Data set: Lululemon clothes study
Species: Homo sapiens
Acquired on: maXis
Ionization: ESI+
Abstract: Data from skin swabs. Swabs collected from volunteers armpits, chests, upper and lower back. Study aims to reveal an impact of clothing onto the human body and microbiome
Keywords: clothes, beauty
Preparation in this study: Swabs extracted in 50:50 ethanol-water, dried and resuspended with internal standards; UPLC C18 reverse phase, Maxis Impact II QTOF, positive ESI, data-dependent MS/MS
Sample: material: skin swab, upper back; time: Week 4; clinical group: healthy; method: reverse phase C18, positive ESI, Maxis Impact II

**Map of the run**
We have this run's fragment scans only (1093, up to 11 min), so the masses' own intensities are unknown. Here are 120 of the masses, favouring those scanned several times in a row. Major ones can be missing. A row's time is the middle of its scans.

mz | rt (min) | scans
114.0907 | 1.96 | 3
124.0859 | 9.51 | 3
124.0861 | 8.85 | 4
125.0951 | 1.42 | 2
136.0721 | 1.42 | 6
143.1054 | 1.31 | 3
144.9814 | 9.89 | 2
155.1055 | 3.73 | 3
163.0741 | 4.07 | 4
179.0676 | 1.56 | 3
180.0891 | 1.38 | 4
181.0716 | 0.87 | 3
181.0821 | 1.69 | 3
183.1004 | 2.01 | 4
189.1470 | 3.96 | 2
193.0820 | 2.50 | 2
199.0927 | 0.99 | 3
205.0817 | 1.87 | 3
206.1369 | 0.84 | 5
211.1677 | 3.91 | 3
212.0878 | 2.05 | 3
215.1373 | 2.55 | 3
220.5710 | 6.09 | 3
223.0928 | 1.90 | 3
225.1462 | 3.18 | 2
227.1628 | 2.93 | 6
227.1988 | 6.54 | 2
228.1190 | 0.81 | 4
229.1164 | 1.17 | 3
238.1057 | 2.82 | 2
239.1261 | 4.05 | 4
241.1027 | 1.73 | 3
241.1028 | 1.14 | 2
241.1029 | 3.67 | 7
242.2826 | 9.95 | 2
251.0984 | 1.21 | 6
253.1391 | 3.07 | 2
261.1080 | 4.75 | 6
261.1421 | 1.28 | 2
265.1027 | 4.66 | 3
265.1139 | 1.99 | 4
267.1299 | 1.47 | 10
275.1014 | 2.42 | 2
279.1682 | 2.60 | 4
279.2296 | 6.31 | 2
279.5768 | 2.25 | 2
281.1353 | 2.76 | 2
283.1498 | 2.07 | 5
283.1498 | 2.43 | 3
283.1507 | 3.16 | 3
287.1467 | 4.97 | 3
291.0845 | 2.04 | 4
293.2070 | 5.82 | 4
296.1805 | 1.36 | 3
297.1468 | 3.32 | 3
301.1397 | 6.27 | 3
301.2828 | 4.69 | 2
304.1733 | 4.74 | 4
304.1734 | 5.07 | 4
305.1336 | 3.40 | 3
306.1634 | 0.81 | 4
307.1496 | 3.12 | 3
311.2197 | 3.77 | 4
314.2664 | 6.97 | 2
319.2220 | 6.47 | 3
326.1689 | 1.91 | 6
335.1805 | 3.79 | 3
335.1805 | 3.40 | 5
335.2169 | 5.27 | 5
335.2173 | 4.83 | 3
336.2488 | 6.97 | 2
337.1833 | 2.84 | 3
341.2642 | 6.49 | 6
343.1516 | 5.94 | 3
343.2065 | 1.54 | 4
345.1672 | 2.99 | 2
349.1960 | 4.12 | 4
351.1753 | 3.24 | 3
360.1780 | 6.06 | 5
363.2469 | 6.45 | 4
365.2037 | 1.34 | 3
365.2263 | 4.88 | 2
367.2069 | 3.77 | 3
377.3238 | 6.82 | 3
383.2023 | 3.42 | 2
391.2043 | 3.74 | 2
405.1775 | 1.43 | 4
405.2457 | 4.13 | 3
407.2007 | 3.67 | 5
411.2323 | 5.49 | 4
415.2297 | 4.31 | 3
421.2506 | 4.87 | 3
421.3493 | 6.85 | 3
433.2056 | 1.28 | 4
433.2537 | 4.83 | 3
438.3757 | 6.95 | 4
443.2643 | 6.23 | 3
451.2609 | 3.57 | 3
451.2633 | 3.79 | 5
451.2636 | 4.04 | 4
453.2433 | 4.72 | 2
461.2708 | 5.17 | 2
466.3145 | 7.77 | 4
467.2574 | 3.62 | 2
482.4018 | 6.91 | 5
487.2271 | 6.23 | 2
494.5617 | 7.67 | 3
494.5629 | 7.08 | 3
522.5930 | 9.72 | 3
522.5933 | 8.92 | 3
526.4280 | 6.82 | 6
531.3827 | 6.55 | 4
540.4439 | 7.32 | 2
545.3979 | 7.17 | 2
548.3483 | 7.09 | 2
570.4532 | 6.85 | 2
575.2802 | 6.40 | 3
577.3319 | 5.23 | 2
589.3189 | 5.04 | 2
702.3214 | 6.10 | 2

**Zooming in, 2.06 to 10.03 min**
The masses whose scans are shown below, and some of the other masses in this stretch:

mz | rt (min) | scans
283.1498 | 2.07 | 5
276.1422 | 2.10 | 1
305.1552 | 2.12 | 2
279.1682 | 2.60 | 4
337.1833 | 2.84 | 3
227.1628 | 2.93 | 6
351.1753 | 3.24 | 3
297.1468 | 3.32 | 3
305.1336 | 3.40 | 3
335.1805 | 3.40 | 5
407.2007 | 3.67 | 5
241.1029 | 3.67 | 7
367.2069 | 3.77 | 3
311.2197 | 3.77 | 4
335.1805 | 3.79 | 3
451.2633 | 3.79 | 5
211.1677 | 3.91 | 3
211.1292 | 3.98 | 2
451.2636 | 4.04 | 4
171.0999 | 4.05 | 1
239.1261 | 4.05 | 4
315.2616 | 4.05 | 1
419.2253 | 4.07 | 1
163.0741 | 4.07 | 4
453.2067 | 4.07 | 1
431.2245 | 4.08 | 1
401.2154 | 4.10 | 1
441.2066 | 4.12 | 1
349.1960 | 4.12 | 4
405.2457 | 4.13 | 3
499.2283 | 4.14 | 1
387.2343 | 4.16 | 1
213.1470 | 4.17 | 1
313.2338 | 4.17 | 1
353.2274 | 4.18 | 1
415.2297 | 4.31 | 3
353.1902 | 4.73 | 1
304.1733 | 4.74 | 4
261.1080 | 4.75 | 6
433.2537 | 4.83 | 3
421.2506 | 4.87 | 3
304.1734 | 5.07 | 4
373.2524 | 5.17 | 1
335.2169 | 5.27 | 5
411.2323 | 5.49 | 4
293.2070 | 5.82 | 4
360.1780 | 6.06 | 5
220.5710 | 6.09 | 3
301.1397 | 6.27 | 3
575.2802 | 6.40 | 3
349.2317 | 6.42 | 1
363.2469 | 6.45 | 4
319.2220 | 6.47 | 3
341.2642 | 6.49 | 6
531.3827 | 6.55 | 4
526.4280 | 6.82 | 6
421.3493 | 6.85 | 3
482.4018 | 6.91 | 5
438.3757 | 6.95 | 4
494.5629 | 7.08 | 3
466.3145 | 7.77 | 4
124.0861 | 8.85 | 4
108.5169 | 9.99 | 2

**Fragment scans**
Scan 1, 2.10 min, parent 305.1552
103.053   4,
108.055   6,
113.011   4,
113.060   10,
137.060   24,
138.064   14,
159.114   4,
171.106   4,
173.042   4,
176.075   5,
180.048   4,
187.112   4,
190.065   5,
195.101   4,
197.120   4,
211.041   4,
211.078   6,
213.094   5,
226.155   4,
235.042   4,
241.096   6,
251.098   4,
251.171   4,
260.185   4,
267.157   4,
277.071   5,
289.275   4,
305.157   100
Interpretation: Ion formula probably C12H26NaO7+. This ion alone may not settle the call.

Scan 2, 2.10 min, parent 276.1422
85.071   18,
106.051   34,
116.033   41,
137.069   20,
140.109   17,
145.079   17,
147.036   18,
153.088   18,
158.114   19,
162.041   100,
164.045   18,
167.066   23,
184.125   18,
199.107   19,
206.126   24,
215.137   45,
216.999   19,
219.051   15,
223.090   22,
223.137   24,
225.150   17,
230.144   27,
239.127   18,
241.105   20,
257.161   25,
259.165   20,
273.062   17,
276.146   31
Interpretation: Mass differences fit H2O + NH3 to 241.105. Small ions: 116.033 C4H6NO3+.

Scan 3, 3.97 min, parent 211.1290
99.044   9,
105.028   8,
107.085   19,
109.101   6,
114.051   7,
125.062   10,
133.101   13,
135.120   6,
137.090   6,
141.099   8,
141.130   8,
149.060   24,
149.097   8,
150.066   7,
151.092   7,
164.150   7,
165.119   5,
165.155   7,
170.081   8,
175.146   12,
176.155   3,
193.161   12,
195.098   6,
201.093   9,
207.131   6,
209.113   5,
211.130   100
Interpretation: Ion formula C10H20NaO3+; adduct and structure open. This ion alone may not settle the call.

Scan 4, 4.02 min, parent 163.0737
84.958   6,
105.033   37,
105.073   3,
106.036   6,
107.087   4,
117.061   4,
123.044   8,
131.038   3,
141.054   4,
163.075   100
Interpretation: Ion formula C10H11O2+; adduct and structure open. A better scan would help confirm this.
Peak formulas, by exact mass: m/z 105.033 C7H5O+ | m/z 107.087 C8H11+ | m/z 123.044 C7H7O2+ | m/z 163.075 precursor
Structure candidates for C10H10O2 [M+H]+, most likely first: 0.24 Allyl benzoate, C=CCOC(=O)c1ccccc1 | 0.04 Benzoylacetone, CC(=O)CC(=O)c1ccccc1 | 0.72 not listed

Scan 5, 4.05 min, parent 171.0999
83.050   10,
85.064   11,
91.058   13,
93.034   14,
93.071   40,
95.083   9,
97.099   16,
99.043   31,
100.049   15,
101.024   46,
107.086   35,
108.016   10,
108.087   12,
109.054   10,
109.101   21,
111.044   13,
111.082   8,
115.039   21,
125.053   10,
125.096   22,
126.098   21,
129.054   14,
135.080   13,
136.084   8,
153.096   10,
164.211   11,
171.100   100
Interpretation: Ion formula probably C9H15O3+.
Peak formulas, by exact mass: m/z 83.050 C5H7O+ | m/z 85.064 C5H9O+ | m/z 93.034 C6H5O+ | m/z 93.071 C7H9+ | m/z 97.099 C7H13+ | m/z 99.043 C5H7O2+ | m/z 101.024 C4H5O3+ | m/z 107.086 C8H11+ | m/z 109.101 C8H13+ | m/z 111.044 C6H7O2+ | m/z 111.082 C7H11O+ | m/z 115.039 C5H7O3+ | m/z 125.096 C8H13O+ | m/z 129.054 C6H9O3+ | m/z 135.080 C9H11O+ | m/z 171.100 precursor

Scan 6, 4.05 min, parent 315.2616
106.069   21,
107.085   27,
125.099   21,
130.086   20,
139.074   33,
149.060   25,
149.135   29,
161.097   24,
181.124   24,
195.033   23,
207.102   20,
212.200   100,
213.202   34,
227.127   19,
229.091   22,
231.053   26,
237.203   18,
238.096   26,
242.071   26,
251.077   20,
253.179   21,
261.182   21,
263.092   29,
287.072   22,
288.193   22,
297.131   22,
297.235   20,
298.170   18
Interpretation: Ion formula probably C17H35N2O3+. A better scan would help confirm this. Much of the strong signal is not assigned to this ion.

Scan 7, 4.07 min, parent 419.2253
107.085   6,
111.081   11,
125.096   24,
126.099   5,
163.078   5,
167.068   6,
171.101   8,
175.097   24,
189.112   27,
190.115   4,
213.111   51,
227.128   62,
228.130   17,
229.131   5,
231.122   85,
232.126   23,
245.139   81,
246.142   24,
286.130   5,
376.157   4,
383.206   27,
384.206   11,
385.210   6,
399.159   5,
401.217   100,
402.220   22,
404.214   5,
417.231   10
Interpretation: Ion formula probably C20H35O9+.
Peak formulas, by exact mass: m/z 107.085 C8H11+ | m/z 111.081 C7H11O+ | m/z 125.096 C8H13O+ | m/z 171.101 C9H15O3+ | m/z 175.097 C8H15O4+ | m/z 189.112 C9H17O4+ | m/z 213.111 C11H17O4+ | m/z 227.128 C12H19O4+ | m/z 231.122 C11H19O5+ | m/z 245.139 C12H21O5+ | m/z 383.206 C20H31O7+ | m/z 401.217 C20H33O8+

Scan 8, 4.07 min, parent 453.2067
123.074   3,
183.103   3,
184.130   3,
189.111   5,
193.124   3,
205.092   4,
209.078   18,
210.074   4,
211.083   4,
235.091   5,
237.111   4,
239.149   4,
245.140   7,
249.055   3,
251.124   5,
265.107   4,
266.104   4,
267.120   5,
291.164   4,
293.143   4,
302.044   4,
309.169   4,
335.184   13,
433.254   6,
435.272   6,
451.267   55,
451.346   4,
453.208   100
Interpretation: Ion formula probably C21H34NaO9+. This ion alone may not settle the call.

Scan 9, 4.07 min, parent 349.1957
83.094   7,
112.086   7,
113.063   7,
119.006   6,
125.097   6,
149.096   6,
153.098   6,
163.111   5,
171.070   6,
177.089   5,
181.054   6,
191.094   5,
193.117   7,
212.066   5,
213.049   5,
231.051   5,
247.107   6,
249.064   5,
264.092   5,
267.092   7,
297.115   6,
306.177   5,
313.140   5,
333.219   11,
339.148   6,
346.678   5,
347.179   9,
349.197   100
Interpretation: Ion formula probably C18H30NaO5+. This ion alone may not settle the call.

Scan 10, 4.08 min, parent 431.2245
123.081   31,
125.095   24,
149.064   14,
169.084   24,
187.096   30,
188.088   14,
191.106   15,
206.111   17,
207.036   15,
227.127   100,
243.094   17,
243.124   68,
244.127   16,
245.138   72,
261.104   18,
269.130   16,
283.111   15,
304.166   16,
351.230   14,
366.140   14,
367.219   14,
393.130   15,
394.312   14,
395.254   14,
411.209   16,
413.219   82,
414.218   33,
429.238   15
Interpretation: C21H35O9+; most likely C21H34O9 as [M+H]+. No structure assigned. A better scan would help confirm this.
Peak formulas, by exact mass: m/z 123.081 C8H11O+ | m/z 125.095 C8H13O+ | m/z 187.096 C9H15O4+ | m/z 191.106 C12H15O2+ | m/z 227.127 C12H19O4+ | m/z 243.124 C12H19O5+ | m/z 245.138 C12H21O5+ | m/z 413.219 C21H33O8+

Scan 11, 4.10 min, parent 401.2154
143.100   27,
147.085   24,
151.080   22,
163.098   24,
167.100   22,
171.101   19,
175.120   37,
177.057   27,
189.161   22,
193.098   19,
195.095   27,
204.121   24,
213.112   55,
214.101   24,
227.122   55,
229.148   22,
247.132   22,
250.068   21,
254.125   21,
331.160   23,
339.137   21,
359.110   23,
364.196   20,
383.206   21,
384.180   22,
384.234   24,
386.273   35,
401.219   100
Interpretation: Ion formula probably C20H33O8+. This ion alone may not settle the call. Much of the strong signal is not assigned to this ion.

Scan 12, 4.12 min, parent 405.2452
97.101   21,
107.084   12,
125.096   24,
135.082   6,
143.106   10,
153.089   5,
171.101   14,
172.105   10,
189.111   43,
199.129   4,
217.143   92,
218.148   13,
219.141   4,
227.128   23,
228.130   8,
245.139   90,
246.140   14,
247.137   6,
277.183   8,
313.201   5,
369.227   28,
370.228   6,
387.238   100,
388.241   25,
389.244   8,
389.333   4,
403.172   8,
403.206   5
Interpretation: Ion formula probably C20H37O8+.
Peak formulas, by exact mass: m/z 97.101 C7H13+ | m/z 107.084 C8H11+ | m/z 125.096 C8H13O+ | m/z 135.082 C9H11O+ | m/z 143.106 C8H15O2+ | m/z 171.101 C9H15O3+ | m/z 189.111 C9H17O4+ | m/z 217.143 C11H21O4+ | m/z 227.128 C12H19O4+ | m/z 245.139 C12H21O5+ | m/z 277.183 C17H25O3+ | m/z 313.201 C17H29O5+ | m/z 369.227 C20H33O6+ | m/z 387.238 C20H35O7+

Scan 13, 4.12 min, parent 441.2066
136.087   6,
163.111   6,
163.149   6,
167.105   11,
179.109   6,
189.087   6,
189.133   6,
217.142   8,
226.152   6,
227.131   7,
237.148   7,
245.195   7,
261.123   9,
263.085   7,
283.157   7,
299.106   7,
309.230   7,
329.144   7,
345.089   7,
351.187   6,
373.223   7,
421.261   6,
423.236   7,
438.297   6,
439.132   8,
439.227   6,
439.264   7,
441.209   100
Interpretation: Ion formula probably C20H34NaO9+. This ion alone may not settle the call.

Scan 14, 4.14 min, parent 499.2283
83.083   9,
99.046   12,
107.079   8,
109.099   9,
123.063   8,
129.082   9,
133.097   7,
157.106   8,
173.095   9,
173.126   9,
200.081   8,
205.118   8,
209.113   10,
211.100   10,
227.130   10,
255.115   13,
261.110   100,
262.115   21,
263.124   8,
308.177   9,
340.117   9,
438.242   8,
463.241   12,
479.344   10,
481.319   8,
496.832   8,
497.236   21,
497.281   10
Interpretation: Ion formula probably C26H36NaO8+. This ion alone may not settle the call.
Peak formulas, by exact mass: m/z 99.046 C5H7O2+ | m/z 205.118 C11H18NaO2+ | m/z 209.113 C10H18NaO3+ | m/z 227.130 C12H19O4+ | m/z 263.124 C13H20NaO4+

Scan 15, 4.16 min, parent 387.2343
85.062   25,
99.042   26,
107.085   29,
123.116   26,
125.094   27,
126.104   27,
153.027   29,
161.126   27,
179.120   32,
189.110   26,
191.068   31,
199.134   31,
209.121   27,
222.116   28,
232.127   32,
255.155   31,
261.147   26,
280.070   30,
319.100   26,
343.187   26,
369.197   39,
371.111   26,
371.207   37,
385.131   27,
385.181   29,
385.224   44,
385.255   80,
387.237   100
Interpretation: Ion formula probably C20H35O7+. This ion alone may not settle the call. Much of the strong signal is not assigned to this ion.

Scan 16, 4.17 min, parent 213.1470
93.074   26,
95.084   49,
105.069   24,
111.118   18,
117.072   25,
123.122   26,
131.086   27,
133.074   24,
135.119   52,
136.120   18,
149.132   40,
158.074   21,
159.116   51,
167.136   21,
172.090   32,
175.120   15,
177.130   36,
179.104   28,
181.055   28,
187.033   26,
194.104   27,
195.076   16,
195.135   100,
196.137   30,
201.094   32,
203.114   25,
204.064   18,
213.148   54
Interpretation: Ion formula probably C12H21O3+. Much of the strong signal is not assigned to this ion.

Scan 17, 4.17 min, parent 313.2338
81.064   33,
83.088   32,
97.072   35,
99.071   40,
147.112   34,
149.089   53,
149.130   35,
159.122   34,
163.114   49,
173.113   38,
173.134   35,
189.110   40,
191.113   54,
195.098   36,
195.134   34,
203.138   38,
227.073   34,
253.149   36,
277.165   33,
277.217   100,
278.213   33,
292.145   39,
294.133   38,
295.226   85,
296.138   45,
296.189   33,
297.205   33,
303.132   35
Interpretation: Ion formula probably C18H33O4+. A better scan would help confirm this. Much of the strong signal is not assigned to this ion.

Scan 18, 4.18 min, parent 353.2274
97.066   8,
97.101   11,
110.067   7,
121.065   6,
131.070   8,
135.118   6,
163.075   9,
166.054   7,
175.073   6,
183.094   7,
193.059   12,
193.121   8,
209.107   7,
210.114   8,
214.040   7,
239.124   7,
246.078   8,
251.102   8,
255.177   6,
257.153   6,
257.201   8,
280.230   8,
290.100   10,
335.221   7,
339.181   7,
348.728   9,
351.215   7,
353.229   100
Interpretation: Ion formula probably C20H33O5+. The call may need more than this one scan.

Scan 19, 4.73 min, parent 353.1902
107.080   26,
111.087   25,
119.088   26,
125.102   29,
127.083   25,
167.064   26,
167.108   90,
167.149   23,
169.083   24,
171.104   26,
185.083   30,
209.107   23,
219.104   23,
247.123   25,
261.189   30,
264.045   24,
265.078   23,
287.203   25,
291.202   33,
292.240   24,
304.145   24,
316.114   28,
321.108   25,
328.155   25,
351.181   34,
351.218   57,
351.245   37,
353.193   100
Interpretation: Small ions: 107.080 C3H11N2O2+.

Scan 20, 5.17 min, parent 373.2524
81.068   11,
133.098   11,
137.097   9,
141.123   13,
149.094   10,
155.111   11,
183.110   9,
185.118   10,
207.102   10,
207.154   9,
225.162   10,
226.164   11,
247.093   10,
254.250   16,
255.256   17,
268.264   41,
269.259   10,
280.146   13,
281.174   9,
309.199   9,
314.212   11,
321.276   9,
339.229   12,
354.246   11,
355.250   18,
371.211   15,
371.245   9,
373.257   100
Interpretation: Not annotated.

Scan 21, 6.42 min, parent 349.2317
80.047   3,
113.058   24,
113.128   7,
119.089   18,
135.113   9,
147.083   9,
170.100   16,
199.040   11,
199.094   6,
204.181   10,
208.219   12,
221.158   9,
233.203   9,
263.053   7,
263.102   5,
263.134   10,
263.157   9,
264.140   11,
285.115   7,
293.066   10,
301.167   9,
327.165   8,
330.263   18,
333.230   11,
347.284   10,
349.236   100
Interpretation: Ion formula probably C19H34NaO4+. This ion alone may not settle the call.

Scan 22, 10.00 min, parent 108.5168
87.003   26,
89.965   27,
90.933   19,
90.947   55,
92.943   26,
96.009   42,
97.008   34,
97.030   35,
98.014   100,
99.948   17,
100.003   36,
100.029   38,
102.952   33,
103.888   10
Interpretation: Unassigned.

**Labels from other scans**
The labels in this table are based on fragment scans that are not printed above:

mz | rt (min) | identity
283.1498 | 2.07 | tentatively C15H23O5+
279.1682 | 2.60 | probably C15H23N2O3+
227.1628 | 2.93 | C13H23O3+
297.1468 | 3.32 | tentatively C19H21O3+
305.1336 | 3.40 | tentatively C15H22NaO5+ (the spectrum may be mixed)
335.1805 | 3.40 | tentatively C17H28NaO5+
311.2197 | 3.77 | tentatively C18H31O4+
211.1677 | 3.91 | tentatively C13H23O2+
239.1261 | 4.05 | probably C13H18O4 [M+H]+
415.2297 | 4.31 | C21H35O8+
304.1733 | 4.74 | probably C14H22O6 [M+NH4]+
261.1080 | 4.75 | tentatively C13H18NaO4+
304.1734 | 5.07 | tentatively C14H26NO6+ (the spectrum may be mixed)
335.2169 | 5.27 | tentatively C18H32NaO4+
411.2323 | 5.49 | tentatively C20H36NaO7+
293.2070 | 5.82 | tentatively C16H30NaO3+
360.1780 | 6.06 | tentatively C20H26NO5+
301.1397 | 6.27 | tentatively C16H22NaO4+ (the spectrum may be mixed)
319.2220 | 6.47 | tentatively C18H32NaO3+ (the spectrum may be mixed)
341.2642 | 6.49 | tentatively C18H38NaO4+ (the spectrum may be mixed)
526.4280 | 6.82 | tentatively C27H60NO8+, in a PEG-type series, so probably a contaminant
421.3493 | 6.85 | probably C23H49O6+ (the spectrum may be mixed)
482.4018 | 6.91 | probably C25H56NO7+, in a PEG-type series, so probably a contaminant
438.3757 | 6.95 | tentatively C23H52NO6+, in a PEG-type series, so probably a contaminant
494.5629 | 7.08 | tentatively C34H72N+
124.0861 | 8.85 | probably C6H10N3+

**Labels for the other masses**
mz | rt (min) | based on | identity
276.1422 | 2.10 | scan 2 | not assigned
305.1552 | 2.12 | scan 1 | tentatively C12H26NaO7+
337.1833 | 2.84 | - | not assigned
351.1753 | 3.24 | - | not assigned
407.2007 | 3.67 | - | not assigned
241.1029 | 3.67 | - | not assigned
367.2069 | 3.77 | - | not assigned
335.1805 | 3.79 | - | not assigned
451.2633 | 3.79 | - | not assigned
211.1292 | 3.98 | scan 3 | probably C10H20NaO3+
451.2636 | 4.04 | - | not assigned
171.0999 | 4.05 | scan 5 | tentatively C9H15O3+
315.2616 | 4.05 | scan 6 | tentatively C17H35N2O3+ (the spectrum may be mixed)
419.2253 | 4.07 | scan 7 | tentatively C20H35O9+
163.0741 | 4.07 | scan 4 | probably C10H11O2+
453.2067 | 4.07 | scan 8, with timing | probably [M+Na]+ of the molecule that gives 431.2245 (C21H34O9)
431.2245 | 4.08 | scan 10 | probably C21H34O9 [M+H]+
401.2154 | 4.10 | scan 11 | tentatively C20H33O8+ (the spectrum may be mixed)
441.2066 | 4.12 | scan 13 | tentatively C20H34NaO9+
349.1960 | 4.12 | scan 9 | tentatively C18H30NaO5+
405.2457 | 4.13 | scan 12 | tentatively C20H37O8+
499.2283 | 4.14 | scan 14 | tentatively C26H36NaO8+
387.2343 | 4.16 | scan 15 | tentatively C20H35O7+ (the spectrum may be mixed)
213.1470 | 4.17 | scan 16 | tentatively C12H21O3+ (the spectrum may be mixed)
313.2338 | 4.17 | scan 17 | tentatively C18H33O4+ (the spectrum may be mixed)
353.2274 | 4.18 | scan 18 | tentatively C20H33O5+
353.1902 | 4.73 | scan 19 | not assigned
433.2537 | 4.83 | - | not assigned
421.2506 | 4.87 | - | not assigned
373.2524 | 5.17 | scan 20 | not assigned
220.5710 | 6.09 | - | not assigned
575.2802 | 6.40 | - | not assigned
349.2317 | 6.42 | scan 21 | tentatively C19H34NaO4+
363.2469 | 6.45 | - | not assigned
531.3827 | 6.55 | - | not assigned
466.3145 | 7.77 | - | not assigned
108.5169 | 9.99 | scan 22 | not assigned

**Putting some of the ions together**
- At 4.08 min, 2 masses probably come from one molecule, C21H34O9: 431.2245 [M+H]+ and 453.2067 [M+Na]+.